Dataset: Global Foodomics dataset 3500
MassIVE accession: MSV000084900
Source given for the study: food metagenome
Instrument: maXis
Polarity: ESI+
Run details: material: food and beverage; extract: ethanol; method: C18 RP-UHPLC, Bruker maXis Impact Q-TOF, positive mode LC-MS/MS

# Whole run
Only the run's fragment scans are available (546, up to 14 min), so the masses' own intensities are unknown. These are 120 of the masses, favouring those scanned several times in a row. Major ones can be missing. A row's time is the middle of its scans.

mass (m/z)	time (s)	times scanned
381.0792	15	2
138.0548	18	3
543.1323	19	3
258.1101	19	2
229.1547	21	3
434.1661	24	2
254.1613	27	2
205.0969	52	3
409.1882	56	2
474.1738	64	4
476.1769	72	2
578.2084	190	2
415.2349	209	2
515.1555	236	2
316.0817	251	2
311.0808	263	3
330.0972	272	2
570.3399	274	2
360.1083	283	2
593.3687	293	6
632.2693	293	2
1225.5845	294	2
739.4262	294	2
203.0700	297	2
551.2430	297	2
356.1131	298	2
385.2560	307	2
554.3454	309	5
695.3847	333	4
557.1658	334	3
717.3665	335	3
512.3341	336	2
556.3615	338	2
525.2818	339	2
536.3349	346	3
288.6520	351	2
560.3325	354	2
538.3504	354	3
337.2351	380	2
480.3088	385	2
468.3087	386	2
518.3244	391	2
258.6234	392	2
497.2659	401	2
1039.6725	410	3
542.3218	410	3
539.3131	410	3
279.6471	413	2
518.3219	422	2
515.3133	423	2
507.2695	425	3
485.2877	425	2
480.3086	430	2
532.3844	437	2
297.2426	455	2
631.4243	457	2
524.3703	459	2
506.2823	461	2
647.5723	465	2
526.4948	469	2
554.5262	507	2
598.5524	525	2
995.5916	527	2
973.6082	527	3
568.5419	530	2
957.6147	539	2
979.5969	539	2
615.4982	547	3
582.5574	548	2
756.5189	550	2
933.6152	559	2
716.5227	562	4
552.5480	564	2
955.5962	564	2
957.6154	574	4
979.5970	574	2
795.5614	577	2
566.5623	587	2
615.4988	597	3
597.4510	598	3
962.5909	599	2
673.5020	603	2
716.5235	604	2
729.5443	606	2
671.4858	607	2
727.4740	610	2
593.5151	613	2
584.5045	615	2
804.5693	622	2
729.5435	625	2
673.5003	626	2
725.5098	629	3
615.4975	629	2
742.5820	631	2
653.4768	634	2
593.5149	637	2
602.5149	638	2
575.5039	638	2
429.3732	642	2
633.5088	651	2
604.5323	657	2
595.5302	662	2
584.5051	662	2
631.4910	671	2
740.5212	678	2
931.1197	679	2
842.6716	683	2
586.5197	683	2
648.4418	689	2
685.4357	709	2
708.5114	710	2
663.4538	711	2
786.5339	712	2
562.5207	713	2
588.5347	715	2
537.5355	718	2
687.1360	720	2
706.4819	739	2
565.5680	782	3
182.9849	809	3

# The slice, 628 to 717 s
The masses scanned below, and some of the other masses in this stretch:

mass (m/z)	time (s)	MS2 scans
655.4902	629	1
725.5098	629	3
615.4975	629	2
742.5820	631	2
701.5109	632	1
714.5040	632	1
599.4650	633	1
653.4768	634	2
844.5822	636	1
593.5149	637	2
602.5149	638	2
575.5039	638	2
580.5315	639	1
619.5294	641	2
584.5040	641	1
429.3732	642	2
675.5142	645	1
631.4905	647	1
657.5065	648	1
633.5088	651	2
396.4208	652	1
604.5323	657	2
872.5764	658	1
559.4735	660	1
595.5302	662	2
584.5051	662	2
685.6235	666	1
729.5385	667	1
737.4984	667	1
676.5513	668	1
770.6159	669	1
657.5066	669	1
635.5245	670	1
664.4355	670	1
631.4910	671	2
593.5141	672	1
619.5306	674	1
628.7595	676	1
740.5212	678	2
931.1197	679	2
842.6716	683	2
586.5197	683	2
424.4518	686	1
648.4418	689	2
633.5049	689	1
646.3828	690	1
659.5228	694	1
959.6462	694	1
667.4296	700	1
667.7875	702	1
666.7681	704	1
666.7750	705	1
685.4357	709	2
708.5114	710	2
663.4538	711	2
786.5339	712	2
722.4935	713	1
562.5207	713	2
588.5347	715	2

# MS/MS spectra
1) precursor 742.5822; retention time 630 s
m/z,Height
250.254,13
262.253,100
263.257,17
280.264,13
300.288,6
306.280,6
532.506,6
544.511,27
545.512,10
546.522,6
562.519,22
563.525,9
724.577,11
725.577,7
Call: C42H80NO9+; most likely C42H79NO9 as [M+H]+. No structure assigned. Confidence 0.96.
Assigned peaks:
562.519 C36H68NO3+
280.264 C18H34NO+
262.253 C18H32N+
250.254 C17H32N+

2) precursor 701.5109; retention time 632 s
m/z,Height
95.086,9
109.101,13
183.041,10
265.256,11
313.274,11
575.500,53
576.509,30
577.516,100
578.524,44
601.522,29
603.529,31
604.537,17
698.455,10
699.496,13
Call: Composition C39H74O8P+; not identified further. A better scan would help confirm this.

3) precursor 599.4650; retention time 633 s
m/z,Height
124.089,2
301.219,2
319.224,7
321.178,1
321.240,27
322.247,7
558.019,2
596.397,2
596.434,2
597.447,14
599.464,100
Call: C36H64NaO5+; most likely C36H64O5 as [M+Na]+. No structure assigned. Confidence 0.82.
Assigned peaks:
599.464 C36H64NaO5+ precursor
321.240 C18H34NaO3+
319.224 C18H32NaO3+

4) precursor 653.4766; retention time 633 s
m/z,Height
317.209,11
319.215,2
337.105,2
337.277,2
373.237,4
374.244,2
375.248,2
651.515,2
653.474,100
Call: Tentative composition C39H66NaO6+.
Assigned peaks:
653.474 C39H66NaO6+ precursor
374.244 C23H34O4+•
373.237 C23H33O4+
317.209 C18H30NaO3+

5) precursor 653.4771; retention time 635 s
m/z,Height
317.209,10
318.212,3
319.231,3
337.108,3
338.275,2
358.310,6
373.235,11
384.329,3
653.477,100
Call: Tentative composition C39H66NaO6+.
Assigned peaks:
653.477 C39H66NaO6+ precursor
373.235 C21H34NaO4+
317.209 C18H30NaO3+

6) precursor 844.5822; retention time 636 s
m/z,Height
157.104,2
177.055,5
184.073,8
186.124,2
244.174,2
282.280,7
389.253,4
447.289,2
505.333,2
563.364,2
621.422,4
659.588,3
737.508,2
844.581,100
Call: Tentative composition C47H84NNaO8P+. This ion alone may not settle the call. Confidence 0.76.
Assigned peaks:
844.581 C47H84NNaO8P+ precursor
737.508 C40H75NaO8P+
505.333 C29H48NO4P+•
447.289 C30H39O3+
282.280 C18H36NO+
177.055 C10H9O3+

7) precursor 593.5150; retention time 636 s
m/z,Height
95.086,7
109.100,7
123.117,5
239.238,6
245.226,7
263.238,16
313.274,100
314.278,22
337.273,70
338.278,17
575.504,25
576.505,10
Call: Tentative composition C37H69O5+.
Assigned peaks:
575.504 C37H67O4+ loss of H2O
337.273 C21H37O3+
313.274 C19H37O3+
263.238 C18H31O+
245.226 C18H29+
123.117 C9H15+
109.100 C8H13+
95.086 C7H11+

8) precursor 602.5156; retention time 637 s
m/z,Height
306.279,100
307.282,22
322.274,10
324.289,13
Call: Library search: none. Formula candidates: C38H68NO4+ 0.57. If C38H68NO4+: fragments: 324.289 C20H38NO2+, 322.274 C20H36NO2+, 306.279 C20H36NO+.

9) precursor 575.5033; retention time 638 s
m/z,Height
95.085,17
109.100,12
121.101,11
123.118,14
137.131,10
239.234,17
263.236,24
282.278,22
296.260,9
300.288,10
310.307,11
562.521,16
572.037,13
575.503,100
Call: Tentative composition C37H67O4+. A better scan would help confirm this.

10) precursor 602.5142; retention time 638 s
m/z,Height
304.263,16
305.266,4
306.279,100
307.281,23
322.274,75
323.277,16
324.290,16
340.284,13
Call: Probably Cer 36:2;O3, C36H69NO4, as [M+Na]+. This ion alone may not settle the call. Confidence 0.82.
Assigned peaks:
340.284 C20H38NO3+
324.290 C20H38NO2+
322.274 C20H36NO2+
306.279 C20H36NO+
304.263 C20H34NO+

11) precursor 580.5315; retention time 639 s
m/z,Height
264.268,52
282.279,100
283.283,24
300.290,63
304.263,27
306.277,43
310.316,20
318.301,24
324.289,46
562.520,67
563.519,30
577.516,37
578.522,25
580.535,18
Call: Appears at about the same time as scan 10, and together they fit one molecule, C36H69NO4, as [M+Na]+ there and [M+H]+ here. The ion is then C36H70NO4+.
Assigned peaks:
580.535 C36H70NO4+ precursor
562.520 C36H68NO3+ loss of H2O
324.289 C20H38NO2+
318.301 C18H40NO3+
304.263 C20H34NO+
300.290 C18H38NO2+
282.279 C18H36NO+
264.268 C18H34N+

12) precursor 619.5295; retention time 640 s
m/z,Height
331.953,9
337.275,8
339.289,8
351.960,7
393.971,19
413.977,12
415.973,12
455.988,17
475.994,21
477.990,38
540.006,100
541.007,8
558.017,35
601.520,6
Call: Composition C39H71O5+; not identified further. Much of the strong signal is not assigned to this ion.

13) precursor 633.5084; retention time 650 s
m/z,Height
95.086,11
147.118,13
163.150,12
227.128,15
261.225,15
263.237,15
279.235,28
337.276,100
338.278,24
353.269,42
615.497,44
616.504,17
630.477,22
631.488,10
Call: Composition C39H69O6+; not identified further. A better scan would help confirm this.

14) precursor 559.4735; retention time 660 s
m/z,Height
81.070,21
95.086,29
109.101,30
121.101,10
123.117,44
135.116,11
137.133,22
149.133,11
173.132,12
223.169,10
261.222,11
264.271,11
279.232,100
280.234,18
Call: Composition C36H63O4+; not identified further. Confidence 0.91.
Assigned peaks:
279.232 C18H31O2+
261.222 C18H29O+
223.169 C14H23O2+
173.132 C13H17+
149.133 C11H17+
137.133 C10H17+
135.116 C10H15+
123.117 C9H15+
121.101 C9H13+
109.101 C8H13+
95.086 C7H11+
81.070 C6H9+

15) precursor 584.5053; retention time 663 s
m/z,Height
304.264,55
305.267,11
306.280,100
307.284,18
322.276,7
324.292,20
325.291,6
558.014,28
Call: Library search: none. Formula candidates: C38H66NO3+ 0.34.

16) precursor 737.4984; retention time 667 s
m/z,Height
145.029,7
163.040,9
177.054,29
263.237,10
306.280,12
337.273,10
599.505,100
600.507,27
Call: Composition C45H69O8+; not identified further. A better scan would help confirm this.

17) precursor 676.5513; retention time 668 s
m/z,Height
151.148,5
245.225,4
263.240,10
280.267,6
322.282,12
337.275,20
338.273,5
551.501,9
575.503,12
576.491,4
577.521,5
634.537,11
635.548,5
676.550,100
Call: Tentative composition C41H74NO6+.

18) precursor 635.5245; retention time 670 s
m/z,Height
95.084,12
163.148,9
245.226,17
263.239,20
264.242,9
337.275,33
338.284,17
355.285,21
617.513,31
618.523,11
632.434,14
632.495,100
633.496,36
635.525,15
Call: Composition C39H71O6+; not identified further.

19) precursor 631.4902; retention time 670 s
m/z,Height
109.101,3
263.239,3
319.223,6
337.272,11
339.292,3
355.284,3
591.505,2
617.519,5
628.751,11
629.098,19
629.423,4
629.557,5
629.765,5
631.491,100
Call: Composition C37H68NaO6+; not identified further. A better scan would help confirm this.

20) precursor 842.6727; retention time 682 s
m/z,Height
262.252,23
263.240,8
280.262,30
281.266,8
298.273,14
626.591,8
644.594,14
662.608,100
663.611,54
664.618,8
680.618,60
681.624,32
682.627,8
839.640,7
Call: A weak lead: HexCer 42:2;O4, C48H91NO10, [M+H]+. Confidence 0.63.
Assigned peaks:
680.618 C42H82NO5+
662.608 C42H80NO4+
298.273 C18H36NO2+
262.252 C18H32N+

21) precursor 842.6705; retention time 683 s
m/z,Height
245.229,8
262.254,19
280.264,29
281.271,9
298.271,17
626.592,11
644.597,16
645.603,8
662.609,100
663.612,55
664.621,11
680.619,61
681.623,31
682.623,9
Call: A weak lead: HexCer 42:2;O4, C48H91NO10, [M+H]+. Confidence 0.63.
Assigned peaks:
680.619 C42H82NO5+
662.609 C42H80NO4+
645.603 C39H81O6+
644.597 C42H78NO3+
280.264 C18H34NO+

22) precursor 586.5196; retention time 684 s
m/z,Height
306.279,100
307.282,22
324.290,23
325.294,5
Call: C38H68NO3+; most likely C38H67NO3 as [M+H]+. No structure assigned. Confidence 0.94.
Chance of each structure for C38H67NO3 [M+H]+:
CCCCCC=CCC=CCCCCCCCC(=O)NCCOC(=O)CCCCCCCC=CCC=CCCCCC (in silico), p=18%
CCCCCC=CCC=CCCCCCCCC(=O)N(CCO)C(=O)CCCCCCCC=CCC=CCCCCC, p=4%
other, p=78%
Assigned peaks:
324.290 C20H38NO2+
306.279 C20H36NO+

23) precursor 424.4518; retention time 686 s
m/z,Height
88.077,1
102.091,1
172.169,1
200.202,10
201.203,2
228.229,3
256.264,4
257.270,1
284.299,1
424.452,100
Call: C28H58NO+; most likely C28H57NO as [M+H]+. No structure assigned. Confidence 0.98. Class: Fatty Acyls.
Chance of each structure for C28H57NO [M+H]+:
N-hexadecyldodecanamide, CCCCCCCCCCCCCCCCNC(=O)CCCCCCCCCCC, p=46%
N-dodecylhexadecanamide, CCCCCCCCCCCCCCCC(=O)NCCCCCCCCCCCC, p=14%
N-octadecyldecanamide, CCCCCCCCCCCCCCCCCCNC(=O)CCCCCCCCC, p=7%
N-octylicosanamide, CCCCCCCCCCCCCCCCCCCC(=O)NCCCCCCCC, p=4%
N-tetradecyltetradecanamide, CCCCCCCCCCCCCCNC(=O)CCCCCCCCCCCCC, p=3%
other, p=26%
Assigned peaks:
424.452 C28H58NO+ precursor
200.202 C12H26NO+
172.169 C10H22NO+
102.091 C5H12NO+

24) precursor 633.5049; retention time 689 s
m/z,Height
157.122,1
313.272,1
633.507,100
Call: Tentative composition C34H69N2O8+. A better scan would help confirm this.

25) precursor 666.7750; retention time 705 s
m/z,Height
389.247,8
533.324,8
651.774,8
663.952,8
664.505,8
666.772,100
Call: Reads as inorganic or metal-containing ion. Confidence 0.65.

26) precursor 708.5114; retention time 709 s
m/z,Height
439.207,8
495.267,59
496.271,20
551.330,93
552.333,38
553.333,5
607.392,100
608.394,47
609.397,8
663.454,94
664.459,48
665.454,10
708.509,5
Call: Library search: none. Formula candidates: C44H71NO4P+ 0.16. Mass differences fit C2H7N to 663.454.

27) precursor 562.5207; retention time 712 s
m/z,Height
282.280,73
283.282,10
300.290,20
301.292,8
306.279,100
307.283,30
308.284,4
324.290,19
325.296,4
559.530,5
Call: C36H68NO3+; most likely C36H67NO3 as [M+H]+. No structure assigned. Confidence 0.72.
Chance of each structure for C36H67NO3 [M+H]+:
CCCCCC=CCC=CCCCCCCCC(=O)NCCOC(=O)CCCCCCCCCCCCCCC (in silico), p=15%
2-(hexadecanoylamino)ethyl (9Z,12Z)-octadeca-9,12-dienoate, CCCCCC=CCC=CCCCCCCCC(=O)OCCNC(=O)CCCCCCCCCCCCCCC, p=3%
other, p=82%
Assigned peaks:
324.290 C20H38NO2+
306.279 C20H36NO+
300.290 C18H38NO2+

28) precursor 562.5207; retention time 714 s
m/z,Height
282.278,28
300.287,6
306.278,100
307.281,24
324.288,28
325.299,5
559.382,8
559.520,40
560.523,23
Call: C36H68NO3+; most likely C36H67NO3 as [M+H]+. No structure assigned.

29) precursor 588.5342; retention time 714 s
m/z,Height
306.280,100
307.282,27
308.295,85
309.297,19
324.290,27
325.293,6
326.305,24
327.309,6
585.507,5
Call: C38H70NO3+; most likely C38H69NO3 as [M+H]+. No structure assigned. Confidence 0.88.
Chance of each structure for C38H69NO3 [M+H]+:
CCCCCC=CCC=CCCCCCCCC(=O)NCCOC(=O)CCCCCCCC=CCCCCCCCC (in silico), p=19%
other, p=81%
Assigned peaks:
326.305 C20H40NO2+
324.290 C20H38NO2+
308.295 C20H38NO+
306.280 C20H36NO+

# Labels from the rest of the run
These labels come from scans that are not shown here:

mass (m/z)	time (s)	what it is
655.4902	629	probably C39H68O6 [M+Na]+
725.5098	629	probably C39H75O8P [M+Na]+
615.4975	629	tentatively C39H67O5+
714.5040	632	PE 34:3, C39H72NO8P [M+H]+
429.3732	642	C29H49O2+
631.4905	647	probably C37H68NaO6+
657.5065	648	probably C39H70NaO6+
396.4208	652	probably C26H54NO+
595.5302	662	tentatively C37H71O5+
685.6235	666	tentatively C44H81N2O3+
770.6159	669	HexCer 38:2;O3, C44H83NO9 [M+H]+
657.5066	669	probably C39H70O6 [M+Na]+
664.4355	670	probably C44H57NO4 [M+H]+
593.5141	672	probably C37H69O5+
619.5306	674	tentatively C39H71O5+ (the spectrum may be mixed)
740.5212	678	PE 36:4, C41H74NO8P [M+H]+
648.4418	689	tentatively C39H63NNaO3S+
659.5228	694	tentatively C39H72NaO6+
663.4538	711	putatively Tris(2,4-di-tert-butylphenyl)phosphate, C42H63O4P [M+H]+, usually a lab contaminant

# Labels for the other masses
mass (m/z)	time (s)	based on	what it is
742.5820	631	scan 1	probably C42H79NO9 [M+H]+
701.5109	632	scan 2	probably C39H74O8P+
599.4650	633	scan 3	probably C36H64O5 [M+Na]+
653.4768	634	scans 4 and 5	tentatively C39H66NaO6+
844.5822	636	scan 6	tentatively C47H84NNaO8P+
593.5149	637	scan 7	tentatively C37H69O5+
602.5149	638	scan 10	likely Cer 36:2;O3, C36H69NO4 [M+Na]+
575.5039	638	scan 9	tentatively C37H67O4+
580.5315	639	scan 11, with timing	probably [M+H]+ of the molecule that gives 602.5149 (likely Cer 36:2;O3)
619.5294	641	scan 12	probably C39H71O5+ (the spectrum may be mixed)
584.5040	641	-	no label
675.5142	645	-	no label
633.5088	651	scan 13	probably C39H69O6+
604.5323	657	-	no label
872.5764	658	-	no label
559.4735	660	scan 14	C36H63O4+
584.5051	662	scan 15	no label
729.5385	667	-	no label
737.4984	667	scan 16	probably C45H69O8+
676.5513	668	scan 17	tentatively C41H74NO6+
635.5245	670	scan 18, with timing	probably [M+H]+ of the molecule that gives 657.5066 (C39H70O6)
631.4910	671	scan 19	probably C37H68NaO6+
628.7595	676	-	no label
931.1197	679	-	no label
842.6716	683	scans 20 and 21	tentatively HexCer 42:2;O4, C48H91NO10 [M+H]+
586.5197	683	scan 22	probably C38H67NO3 [M+H]+
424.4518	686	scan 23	probably C28H57NO [M+H]+
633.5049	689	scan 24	tentatively C34H69N2O8+
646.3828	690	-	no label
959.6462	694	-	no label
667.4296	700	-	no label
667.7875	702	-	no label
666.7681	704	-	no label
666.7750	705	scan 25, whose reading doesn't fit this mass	no label
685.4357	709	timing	probably [M+Na]+ of the molecule that gives 663.4538 (putatively Tris(2,4-di-tert-butylphenyl)phosphate), usually a lab contaminant
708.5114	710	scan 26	no label
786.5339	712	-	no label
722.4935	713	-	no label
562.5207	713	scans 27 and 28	probably C36H67NO3 [M+H]+
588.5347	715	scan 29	probably C38H69NO3 [M+H]+

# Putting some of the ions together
- At 638 s, 2 masses probably come from one molecule, likely Cer 36:2;O3 (C36H69NO4): 602.5149 [M+Na]+ and 580.5315 [M+H]+.
- At 669 s, 2 masses probably come from one molecule, C39H70O6: 657.5066 [M+Na]+ and 635.5245 [M+H]+.
- At 711 s, 2 masses probably come from one molecule, putatively Tris(2,4-di-tert-butylphenyl)phosphate (C42H63O4P), usually a lab contaminant: 663.4538 [M+H]+ and 685.4357 [M+Na]+.